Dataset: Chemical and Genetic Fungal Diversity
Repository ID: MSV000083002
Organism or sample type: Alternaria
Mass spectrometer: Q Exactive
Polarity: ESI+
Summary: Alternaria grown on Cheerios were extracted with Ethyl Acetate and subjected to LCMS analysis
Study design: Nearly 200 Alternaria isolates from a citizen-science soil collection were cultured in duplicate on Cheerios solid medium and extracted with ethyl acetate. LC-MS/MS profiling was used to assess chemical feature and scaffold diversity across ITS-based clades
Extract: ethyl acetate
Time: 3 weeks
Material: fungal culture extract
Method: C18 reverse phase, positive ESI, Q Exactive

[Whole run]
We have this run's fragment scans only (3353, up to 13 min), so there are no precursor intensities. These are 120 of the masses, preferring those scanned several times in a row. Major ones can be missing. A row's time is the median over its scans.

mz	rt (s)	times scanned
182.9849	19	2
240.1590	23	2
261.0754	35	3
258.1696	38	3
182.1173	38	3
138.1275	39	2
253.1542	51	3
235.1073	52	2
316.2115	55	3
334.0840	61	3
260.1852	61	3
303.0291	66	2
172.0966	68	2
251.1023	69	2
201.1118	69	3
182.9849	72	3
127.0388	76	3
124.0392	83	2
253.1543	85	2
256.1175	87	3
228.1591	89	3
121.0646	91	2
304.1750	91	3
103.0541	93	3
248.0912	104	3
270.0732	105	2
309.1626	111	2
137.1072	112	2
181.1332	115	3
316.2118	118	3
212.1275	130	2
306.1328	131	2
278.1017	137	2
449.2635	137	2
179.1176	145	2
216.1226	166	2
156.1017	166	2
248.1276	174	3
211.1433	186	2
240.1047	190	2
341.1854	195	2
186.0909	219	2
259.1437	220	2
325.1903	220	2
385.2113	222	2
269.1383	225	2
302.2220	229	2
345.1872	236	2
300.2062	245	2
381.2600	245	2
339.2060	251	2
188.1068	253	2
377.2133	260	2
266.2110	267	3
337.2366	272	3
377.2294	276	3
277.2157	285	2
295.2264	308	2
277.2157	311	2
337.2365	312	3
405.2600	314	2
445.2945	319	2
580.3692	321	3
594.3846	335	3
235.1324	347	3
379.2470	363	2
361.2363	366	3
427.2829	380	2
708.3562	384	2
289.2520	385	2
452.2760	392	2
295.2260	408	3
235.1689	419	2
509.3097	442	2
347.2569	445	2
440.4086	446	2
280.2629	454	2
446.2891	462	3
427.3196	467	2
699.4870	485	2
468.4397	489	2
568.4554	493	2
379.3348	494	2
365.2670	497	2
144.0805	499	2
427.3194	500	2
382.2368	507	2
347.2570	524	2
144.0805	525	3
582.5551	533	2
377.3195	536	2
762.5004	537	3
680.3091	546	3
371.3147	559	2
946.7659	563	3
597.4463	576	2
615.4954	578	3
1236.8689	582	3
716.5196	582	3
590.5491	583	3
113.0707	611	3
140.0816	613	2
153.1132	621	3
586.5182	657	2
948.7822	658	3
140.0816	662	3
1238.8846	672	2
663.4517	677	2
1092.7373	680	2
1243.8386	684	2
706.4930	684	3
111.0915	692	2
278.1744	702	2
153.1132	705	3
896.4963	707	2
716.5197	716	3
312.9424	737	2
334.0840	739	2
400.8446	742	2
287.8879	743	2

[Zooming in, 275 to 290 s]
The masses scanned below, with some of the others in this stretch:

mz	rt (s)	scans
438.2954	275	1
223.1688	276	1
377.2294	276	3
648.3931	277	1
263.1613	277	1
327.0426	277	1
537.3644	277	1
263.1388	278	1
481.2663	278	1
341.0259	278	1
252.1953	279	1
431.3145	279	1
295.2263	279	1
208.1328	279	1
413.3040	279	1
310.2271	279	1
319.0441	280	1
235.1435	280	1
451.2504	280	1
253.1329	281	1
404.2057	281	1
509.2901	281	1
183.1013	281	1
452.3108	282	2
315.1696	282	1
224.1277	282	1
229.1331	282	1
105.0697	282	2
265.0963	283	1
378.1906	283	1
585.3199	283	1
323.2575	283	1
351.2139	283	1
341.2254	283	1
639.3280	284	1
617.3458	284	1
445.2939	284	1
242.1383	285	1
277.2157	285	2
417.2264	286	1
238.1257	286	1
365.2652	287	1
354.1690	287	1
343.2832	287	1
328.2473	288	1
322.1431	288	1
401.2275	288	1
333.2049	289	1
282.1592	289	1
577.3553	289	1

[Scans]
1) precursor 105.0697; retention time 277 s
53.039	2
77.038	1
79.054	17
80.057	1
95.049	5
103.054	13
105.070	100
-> Ion formula C8H9+; adduct and structure open.
Fragment ions: 53.039 = C4H5+ | 79.054 = C6H7+ | 105.070 = precursor

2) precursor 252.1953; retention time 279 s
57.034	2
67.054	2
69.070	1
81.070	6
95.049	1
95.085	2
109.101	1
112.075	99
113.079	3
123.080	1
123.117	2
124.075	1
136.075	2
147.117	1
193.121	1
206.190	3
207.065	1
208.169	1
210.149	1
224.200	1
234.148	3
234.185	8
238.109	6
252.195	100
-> Ion formula C15H26NO2+; adduct and structure open.
Fragment ions: 81.070 = C6H9+ | 112.075 = C6H10NO+ | 234.185 = C15H24NO+ | 252.195 = precursor

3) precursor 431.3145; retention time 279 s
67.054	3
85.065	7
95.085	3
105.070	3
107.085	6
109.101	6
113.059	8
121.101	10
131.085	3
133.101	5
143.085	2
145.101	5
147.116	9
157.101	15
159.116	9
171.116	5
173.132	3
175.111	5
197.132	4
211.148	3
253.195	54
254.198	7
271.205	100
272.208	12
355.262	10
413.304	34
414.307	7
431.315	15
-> Ion formula C27H43O4+; adduct and structure open.
Fragment ions: 85.065 = C5H9O+ | 107.085 = C8H11+ | 109.101 = C8H13+ | 113.059 = C6H9O2+ | 121.101 = C9H13+ | 133.101 = C10H13+ | 145.101 = C11H13+ | 147.116 = C11H15+ | 157.101 = C12H13+ | 159.116 = C12H15+ | 171.116 = C13H15+ | 175.111 = C12H15O+ | 197.132 = C15H17+ | 253.195 = C19H25+ | 271.205 = C19H27O+ | 355.262 = C24H35O2+ | 413.304 = C27H41O3+ | 431.315 = precursor

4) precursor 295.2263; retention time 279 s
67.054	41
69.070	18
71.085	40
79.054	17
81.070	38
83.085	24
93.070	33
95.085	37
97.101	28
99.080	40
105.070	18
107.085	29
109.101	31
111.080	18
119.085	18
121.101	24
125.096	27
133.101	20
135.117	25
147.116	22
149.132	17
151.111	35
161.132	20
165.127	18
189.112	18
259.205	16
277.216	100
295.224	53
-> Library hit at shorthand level: FA 18:3;O | C18H30O3 | [M+H]+.
Fragment ions: 67.054 = C5H7+ | 69.070 = C5H9+ | 71.085 = C5H11+ | 79.054 = C6H7+ | 81.070 = C6H9+ | 83.085 = C6H11+ | 93.070 = C7H9+ | 95.085 = C7H11+ | 97.101 = C7H13+ | 99.080 = C6H11O+ | 105.070 = C8H9+ | 107.085 = C8H11+ | 109.101 = C8H13+ | 119.085 = C9H11+ | 121.101 = C9H13+ | 125.096 = C8H13O+ | 133.101 = C10H13+ | 135.117 = C10H15+ | 147.116 = C11H15+ | 149.132 = C11H17+ | 151.111 = C10H15O+ | 161.132 = C12H17+ | 165.127 = C11H17O+ | 277.216 = C18H29O2+ | 295.224 = precursor

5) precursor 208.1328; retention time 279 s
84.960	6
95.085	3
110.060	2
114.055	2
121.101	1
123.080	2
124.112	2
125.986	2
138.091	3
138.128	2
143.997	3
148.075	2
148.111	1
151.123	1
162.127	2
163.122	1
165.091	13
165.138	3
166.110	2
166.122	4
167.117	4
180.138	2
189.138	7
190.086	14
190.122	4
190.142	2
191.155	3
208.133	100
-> Ion formula C12H18NO2+; adduct and structure open. Another ion of the same compound would help confirm this.

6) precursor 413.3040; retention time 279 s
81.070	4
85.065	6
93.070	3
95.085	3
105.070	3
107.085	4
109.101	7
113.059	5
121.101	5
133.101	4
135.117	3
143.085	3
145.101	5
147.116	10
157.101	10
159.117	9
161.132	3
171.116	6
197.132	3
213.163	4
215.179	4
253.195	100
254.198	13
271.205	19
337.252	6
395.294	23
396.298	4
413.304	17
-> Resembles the [M+H-H2O]+ spectrum of diosgenin (CC1CCC2(OC1)OC1CC3C4CC=C5CC(O)CCC5(C)C4CCC3(C)C1C2C, m/z 397.3101); the precursor differs by +O. Ion formula C27H41O3+. The link is tentative.
Fragment ions: 81.070 = C6H9+ | 93.070 = C7H9+ | 95.085 = C7H11+ | 105.070 = C8H9+ | 107.085 = C8H11+ | 109.101 = C8H13+ | 121.101 = C9H13+ | 133.101 = C10H13+ | 135.117 = C10H15+ | 143.085 = C11H11+ | 145.101 = C11H13+ | 147.116 = C11H15+ | 157.101 = C12H13+ | 159.117 = C12H15+ | 161.132 = C12H17+ | 171.116 = C13H15+ | 213.163 = C16H21+ | 215.179 = C16H23+ | 253.195 = C19H25+ | 271.205 = C19H27O+ | 395.294 = C27H39O2+ | 413.304 = precursor

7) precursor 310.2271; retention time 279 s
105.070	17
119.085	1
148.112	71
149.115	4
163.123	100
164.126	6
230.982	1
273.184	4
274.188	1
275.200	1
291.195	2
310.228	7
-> Best ion formula, uncertain: C20H28N3+.
Fragment ions: 105.070 = C8H9+ | 148.112 = C10H14N+ | 163.123 = C10H15N2+ | 310.228 = precursor

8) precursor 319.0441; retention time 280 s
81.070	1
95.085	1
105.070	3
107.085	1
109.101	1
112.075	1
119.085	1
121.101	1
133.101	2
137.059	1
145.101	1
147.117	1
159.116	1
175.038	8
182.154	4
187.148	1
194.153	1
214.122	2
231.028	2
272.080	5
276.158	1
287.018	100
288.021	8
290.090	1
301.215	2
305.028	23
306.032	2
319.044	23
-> [M+H]+ of C15H10O8; a weak lead is Lateropyrone, COC(=O)c1oc(=O)c2c(O)c3c(=O)cc(C)oc3cc2c1O or something close to it.
Fragment ions: 175.038 = C10H7O3+ | 305.028 = C14H9O8+ | 319.044 = precursor
Possible structures for C15H10O8 [M+H]+ (probability): Lateropyrone, COC(=O)c1oc(=O)c2c(O)c3c(=O)cc(C)oc3cc2c1O: 0.42 | COC(=O)c1c(C)c2c(=O)cc(O)c3c(O)oc(O)c(c1=O)c32: 0.15 | something else: 0.43

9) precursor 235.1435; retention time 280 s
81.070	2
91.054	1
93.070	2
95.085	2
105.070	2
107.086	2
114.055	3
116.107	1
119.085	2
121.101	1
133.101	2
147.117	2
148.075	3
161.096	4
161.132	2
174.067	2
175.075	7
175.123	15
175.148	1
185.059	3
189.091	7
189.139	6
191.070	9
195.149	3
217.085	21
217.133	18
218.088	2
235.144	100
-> Best ion formula, uncertain: C13H19N2O2+.
Fragment ions: 81.070 = C6H9+ | 91.054 = C7H7+ | 93.070 = C7H9+ | 95.085 = C7H11+ | 105.070 = C8H9+ | 107.086 = C8H11+ | 114.055 = C5H8NO2+ | 116.107 = C6H14NO+ | 119.085 = C9H11+ | 121.101 = C9H13+ | 133.101 = C10H13+ | 147.117 = C11H15+ | 148.075 = C9H10NO+ | 161.096 = C11H13O+ | 161.132 = C12H17+ | 175.075 = C11H11O2+ | 175.123 = C11H15N2+ | 189.091 = C12H13O2+ | 189.139 = C12H17N2+ | 217.133 = C13H17N2O+ | 235.144 = precursor

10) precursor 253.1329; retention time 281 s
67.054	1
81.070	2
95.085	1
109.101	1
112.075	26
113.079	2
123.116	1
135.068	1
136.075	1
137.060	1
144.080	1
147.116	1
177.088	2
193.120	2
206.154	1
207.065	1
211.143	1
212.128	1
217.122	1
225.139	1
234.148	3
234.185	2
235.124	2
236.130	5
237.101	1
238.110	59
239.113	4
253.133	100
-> Ion C16H17N2O+, likely [M+H]+ of C16H16N2O; structure open.
Fragment ions: 112.075 = C6H10NO+ | 238.110 = C15H14N2O+• | 253.133 = precursor

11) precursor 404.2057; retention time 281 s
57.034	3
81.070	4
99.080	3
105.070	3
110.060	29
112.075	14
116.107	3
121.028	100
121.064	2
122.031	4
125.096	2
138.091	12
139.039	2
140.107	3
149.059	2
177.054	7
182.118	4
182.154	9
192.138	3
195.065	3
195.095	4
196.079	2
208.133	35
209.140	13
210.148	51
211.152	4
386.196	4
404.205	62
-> Ion formula C22H30NO6+; adduct and structure open.
Fragment ions: 110.060 = C6H8NO+ | 112.075 = C6H10NO+ | 121.028 = C7H5O2+ | 138.091 = C8H12NO+ | 177.054 = C10H9O3+ | 182.154 = C11H20NO+ | 208.133 = C12H18NO2+ | 209.140 = C12H19NO2+• | 210.148 = C12H20NO2+ | 386.196 = C22H28NO5+ | 404.205 = precursor

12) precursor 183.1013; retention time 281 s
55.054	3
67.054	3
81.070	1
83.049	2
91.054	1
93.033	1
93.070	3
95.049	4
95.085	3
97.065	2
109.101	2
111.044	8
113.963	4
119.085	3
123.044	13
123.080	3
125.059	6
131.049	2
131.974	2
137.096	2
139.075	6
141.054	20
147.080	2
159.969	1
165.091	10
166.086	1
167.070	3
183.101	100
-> Ion formula C10H15O3+; adduct and structure open.
Fragment ions: 55.054 = C4H7+ | 67.054 = C5H7+ | 81.070 = C6H9+ | 83.049 = C5H7O+ | 91.054 = C7H7+ | 93.033 = C6H5O+ | 93.070 = C7H9+ | 95.049 = C6H7O+ | 95.085 = C7H11+ | 97.065 = C6H9O+ | 109.101 = C8H13+ | 111.044 = C6H7O2+ | 119.085 = C9H11+ | 123.044 = C7H7O2+ | 123.080 = C8H11O+ | 125.059 = C7H9O2+ | 131.049 = C9H7O+ | 137.096 = C9H13O+ | 139.075 = C8H11O2+ | 141.054 = C7H9O3+ | 147.080 = C10H11O+ | 165.091 = C10H13O2+ | 167.070 = C9H11O3+ | 183.101 = precursor

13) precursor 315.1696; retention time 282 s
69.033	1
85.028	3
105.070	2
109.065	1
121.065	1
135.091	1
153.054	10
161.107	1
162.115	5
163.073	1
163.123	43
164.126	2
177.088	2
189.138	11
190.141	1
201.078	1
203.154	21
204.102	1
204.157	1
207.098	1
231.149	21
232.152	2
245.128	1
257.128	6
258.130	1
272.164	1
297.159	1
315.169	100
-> Best ion formula, uncertain: C18H23N2O3+.
Fragment ions: 85.028 = C4H5O2+ | 153.054 = C8H9O3+ | 162.115 = C10H14N2+• | 163.123 = C10H15N2+ | 189.138 = C12H17N2+ | 203.154 = C13H19N2+ | 231.149 = C14H19N2O+ | 257.128 = C15H17N2O2+ | 315.169 = precursor

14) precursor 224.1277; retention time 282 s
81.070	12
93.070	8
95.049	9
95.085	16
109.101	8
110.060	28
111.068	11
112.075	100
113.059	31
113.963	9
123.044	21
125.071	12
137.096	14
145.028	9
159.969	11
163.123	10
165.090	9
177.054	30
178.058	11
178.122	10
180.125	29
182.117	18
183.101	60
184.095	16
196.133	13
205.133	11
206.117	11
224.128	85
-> Ion formula C12H18NO3+; adduct and structure open.
Fragment ions: 81.070 = C6H9+ | 93.070 = C7H9+ | 95.049 = C6H7O+ | 95.085 = C7H11+ | 109.101 = C8H13+ | 110.060 = C6H8NO+ | 112.075 = C6H10NO+ | 113.059 = C6H9O2+ | 123.044 = C7H7O2+ | 137.096 = C9H13O+ | 165.090 = C10H13O2+ | 178.122 = C11H16NO+ | 182.117 = C10H16NO2+ | 183.101 = C10H15O3+ | 196.133 = C11H18NO2+ | 206.117 = C12H16NO2+ | 224.128 = precursor

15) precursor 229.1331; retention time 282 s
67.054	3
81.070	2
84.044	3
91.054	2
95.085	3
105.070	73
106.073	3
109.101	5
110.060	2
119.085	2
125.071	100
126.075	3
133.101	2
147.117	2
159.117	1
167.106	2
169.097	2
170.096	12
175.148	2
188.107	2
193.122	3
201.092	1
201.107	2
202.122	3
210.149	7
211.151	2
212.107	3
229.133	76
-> Ion C14H17N2O+, likely [M+H]+ of C14H16N2O; structure open.
Fragment ions: 105.070 = C8H9+ | 109.101 = C8H13+ | 125.071 = C6H9N2O+ | 170.096 = C12H12N+ | 229.133 = precursor

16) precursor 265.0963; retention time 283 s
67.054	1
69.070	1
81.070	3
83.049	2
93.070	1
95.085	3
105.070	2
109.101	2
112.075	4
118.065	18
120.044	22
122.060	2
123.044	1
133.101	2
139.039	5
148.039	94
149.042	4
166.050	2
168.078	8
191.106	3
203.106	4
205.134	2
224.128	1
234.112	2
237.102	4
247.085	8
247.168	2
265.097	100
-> Ion C16H13N2O2+, likely [M+H]+ of C16H12N2O2; structure open.
Fragment ions: 118.065 = C8H8N+ | 120.044 = C7H6NO+ | 148.039 = C8H6NO2+ | 247.085 = C16H11N2O+ | 265.097 = precursor
Possible structures for C16H12N2O2 [M+H]+ (probability): O=C1Nc2ccccc2C(=O)N2c3ccccc3CC12: 0.45 | 2-hydroxy-2-(1H-indol-3-yl)-1H-indol-3-one, O=C1c2ccccc2NC1(O)c1c[nH]c2ccccc12: 0.04 | something else: 0.51

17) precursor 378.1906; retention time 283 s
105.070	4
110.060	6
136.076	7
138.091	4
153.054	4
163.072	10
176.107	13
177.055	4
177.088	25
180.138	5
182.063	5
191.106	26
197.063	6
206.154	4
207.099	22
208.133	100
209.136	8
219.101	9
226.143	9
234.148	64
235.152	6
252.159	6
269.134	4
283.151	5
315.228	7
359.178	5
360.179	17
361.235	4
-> Ion C20H28NO6+, likely [M+H]+ of C20H27NO6; structure open.
Fragment ions: 105.070 = C8H9+ | 110.060 = C6H8NO+ | 136.076 = C8H10NO+ | 176.107 = C11H14NO+ | 177.055 = C10H9O3+ | 180.138 = C11H18NO+ | 191.106 = C12H15O2+ | 206.154 = C13H20NO+ | 208.133 = C12H18NO2+ | 219.101 = C13H15O3+ | 226.143 = C12H20NO3+ | 234.148 = C14H20NO2+ | 252.159 = C14H22NO3+ | 360.179 = C20H26NO5+

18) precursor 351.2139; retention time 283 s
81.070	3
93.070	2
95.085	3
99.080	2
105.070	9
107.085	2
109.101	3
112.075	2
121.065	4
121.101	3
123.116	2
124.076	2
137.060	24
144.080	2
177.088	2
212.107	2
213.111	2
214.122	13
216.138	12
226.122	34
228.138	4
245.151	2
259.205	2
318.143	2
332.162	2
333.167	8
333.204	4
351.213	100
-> Ion formula C18H32NaO5+; adduct and structure open. A better scan would help confirm this.

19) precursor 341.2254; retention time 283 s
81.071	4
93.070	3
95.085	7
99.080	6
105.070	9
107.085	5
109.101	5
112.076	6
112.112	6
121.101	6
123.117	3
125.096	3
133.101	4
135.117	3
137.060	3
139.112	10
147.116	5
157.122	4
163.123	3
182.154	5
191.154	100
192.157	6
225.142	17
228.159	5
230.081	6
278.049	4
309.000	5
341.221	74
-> Ranked ion formulas (unconfirmed): C18H33N2O2S+ 0.16. By mass alone: 147.116 C11H15+, 139.112 C9H15O+, 121.101 C9H13+, 112.112 C7H14N+, 112.076 C6H10NO+, 105.070 C8H9+, 99.080 C6H11O+, 95.085 C7H11+.

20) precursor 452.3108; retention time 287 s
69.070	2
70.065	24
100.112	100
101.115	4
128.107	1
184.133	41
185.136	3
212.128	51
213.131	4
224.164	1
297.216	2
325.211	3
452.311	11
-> Best ion formula, uncertain: C24H42N3O5+. Likely class: Peptidomimetics.
Fragment ions: 70.065 = C4H8N+ | 100.112 = C6H14N+ | 184.133 = C10H18NO2+ | 212.128 = C11H18NO3+ | 452.311 = precursor

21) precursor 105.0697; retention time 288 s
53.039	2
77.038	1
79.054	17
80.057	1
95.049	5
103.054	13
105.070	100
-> Ion formula C8H9+; adduct and structure open.
Fragment ions: 53.039 = C4H5+ | 79.054 = C6H7+ | 105.070 = precursor

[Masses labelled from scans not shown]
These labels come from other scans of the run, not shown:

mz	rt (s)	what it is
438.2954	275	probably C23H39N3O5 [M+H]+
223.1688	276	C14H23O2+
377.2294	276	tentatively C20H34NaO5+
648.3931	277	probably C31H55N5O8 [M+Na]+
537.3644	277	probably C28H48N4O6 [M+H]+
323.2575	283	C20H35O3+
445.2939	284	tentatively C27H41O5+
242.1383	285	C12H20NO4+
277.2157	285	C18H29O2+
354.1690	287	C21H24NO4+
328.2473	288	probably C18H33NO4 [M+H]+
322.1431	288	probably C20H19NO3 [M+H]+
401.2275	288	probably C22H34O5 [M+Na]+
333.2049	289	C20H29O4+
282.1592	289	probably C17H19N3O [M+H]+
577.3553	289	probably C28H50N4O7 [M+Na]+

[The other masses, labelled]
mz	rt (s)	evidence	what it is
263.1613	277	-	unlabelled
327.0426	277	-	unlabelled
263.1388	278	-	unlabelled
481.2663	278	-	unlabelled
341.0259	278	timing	probably [M+Na]+ of the molecule that gives 319.0441 (tentatively Lateropyrone or an isomer)
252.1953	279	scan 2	C15H26NO2+
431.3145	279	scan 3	C27H43O4+
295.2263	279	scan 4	putatively FA 18:3;O, C18H30O3 [M+H]+
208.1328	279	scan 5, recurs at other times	probably C12H18NO2+ (perhaps background, or a peak's tail)
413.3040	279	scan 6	C27H41O3+
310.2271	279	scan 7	tentatively C20H28N3+
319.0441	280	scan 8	tentatively Lateropyrone or an isomer, C15H10O8 [M+H]+
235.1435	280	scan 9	tentatively C13H19N2O2+
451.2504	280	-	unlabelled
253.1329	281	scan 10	probably C16H16N2O [M+H]+
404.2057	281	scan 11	C22H30NO6+
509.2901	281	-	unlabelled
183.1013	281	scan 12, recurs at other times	C10H15O3+ (perhaps background, or a peak's tail)
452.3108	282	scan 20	tentatively C24H42N3O5+
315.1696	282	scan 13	tentatively C18H23N2O3+
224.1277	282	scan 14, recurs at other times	C12H18NO3+ (perhaps background, or a peak's tail)
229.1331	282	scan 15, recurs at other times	probably C14H16N2O [M+H]+ (perhaps background, or a peak's tail)
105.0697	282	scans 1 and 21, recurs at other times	C8H9+ (perhaps background, or a peak's tail)
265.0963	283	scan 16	probably C16H12N2O2 [M+H]+
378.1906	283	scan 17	probably C20H27NO6 [M+H]+
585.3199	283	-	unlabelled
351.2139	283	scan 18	probably C18H32NaO5+
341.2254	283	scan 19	unlabelled
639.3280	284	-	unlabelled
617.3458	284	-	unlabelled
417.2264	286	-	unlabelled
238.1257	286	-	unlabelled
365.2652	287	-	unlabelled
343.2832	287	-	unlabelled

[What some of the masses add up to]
- At 280 s, 2 masses probably come from one molecule, tentatively Lateropyrone or an isomer (C15H10O8): 319.0441 [M+H]+ and 341.0259 [M+Na]+.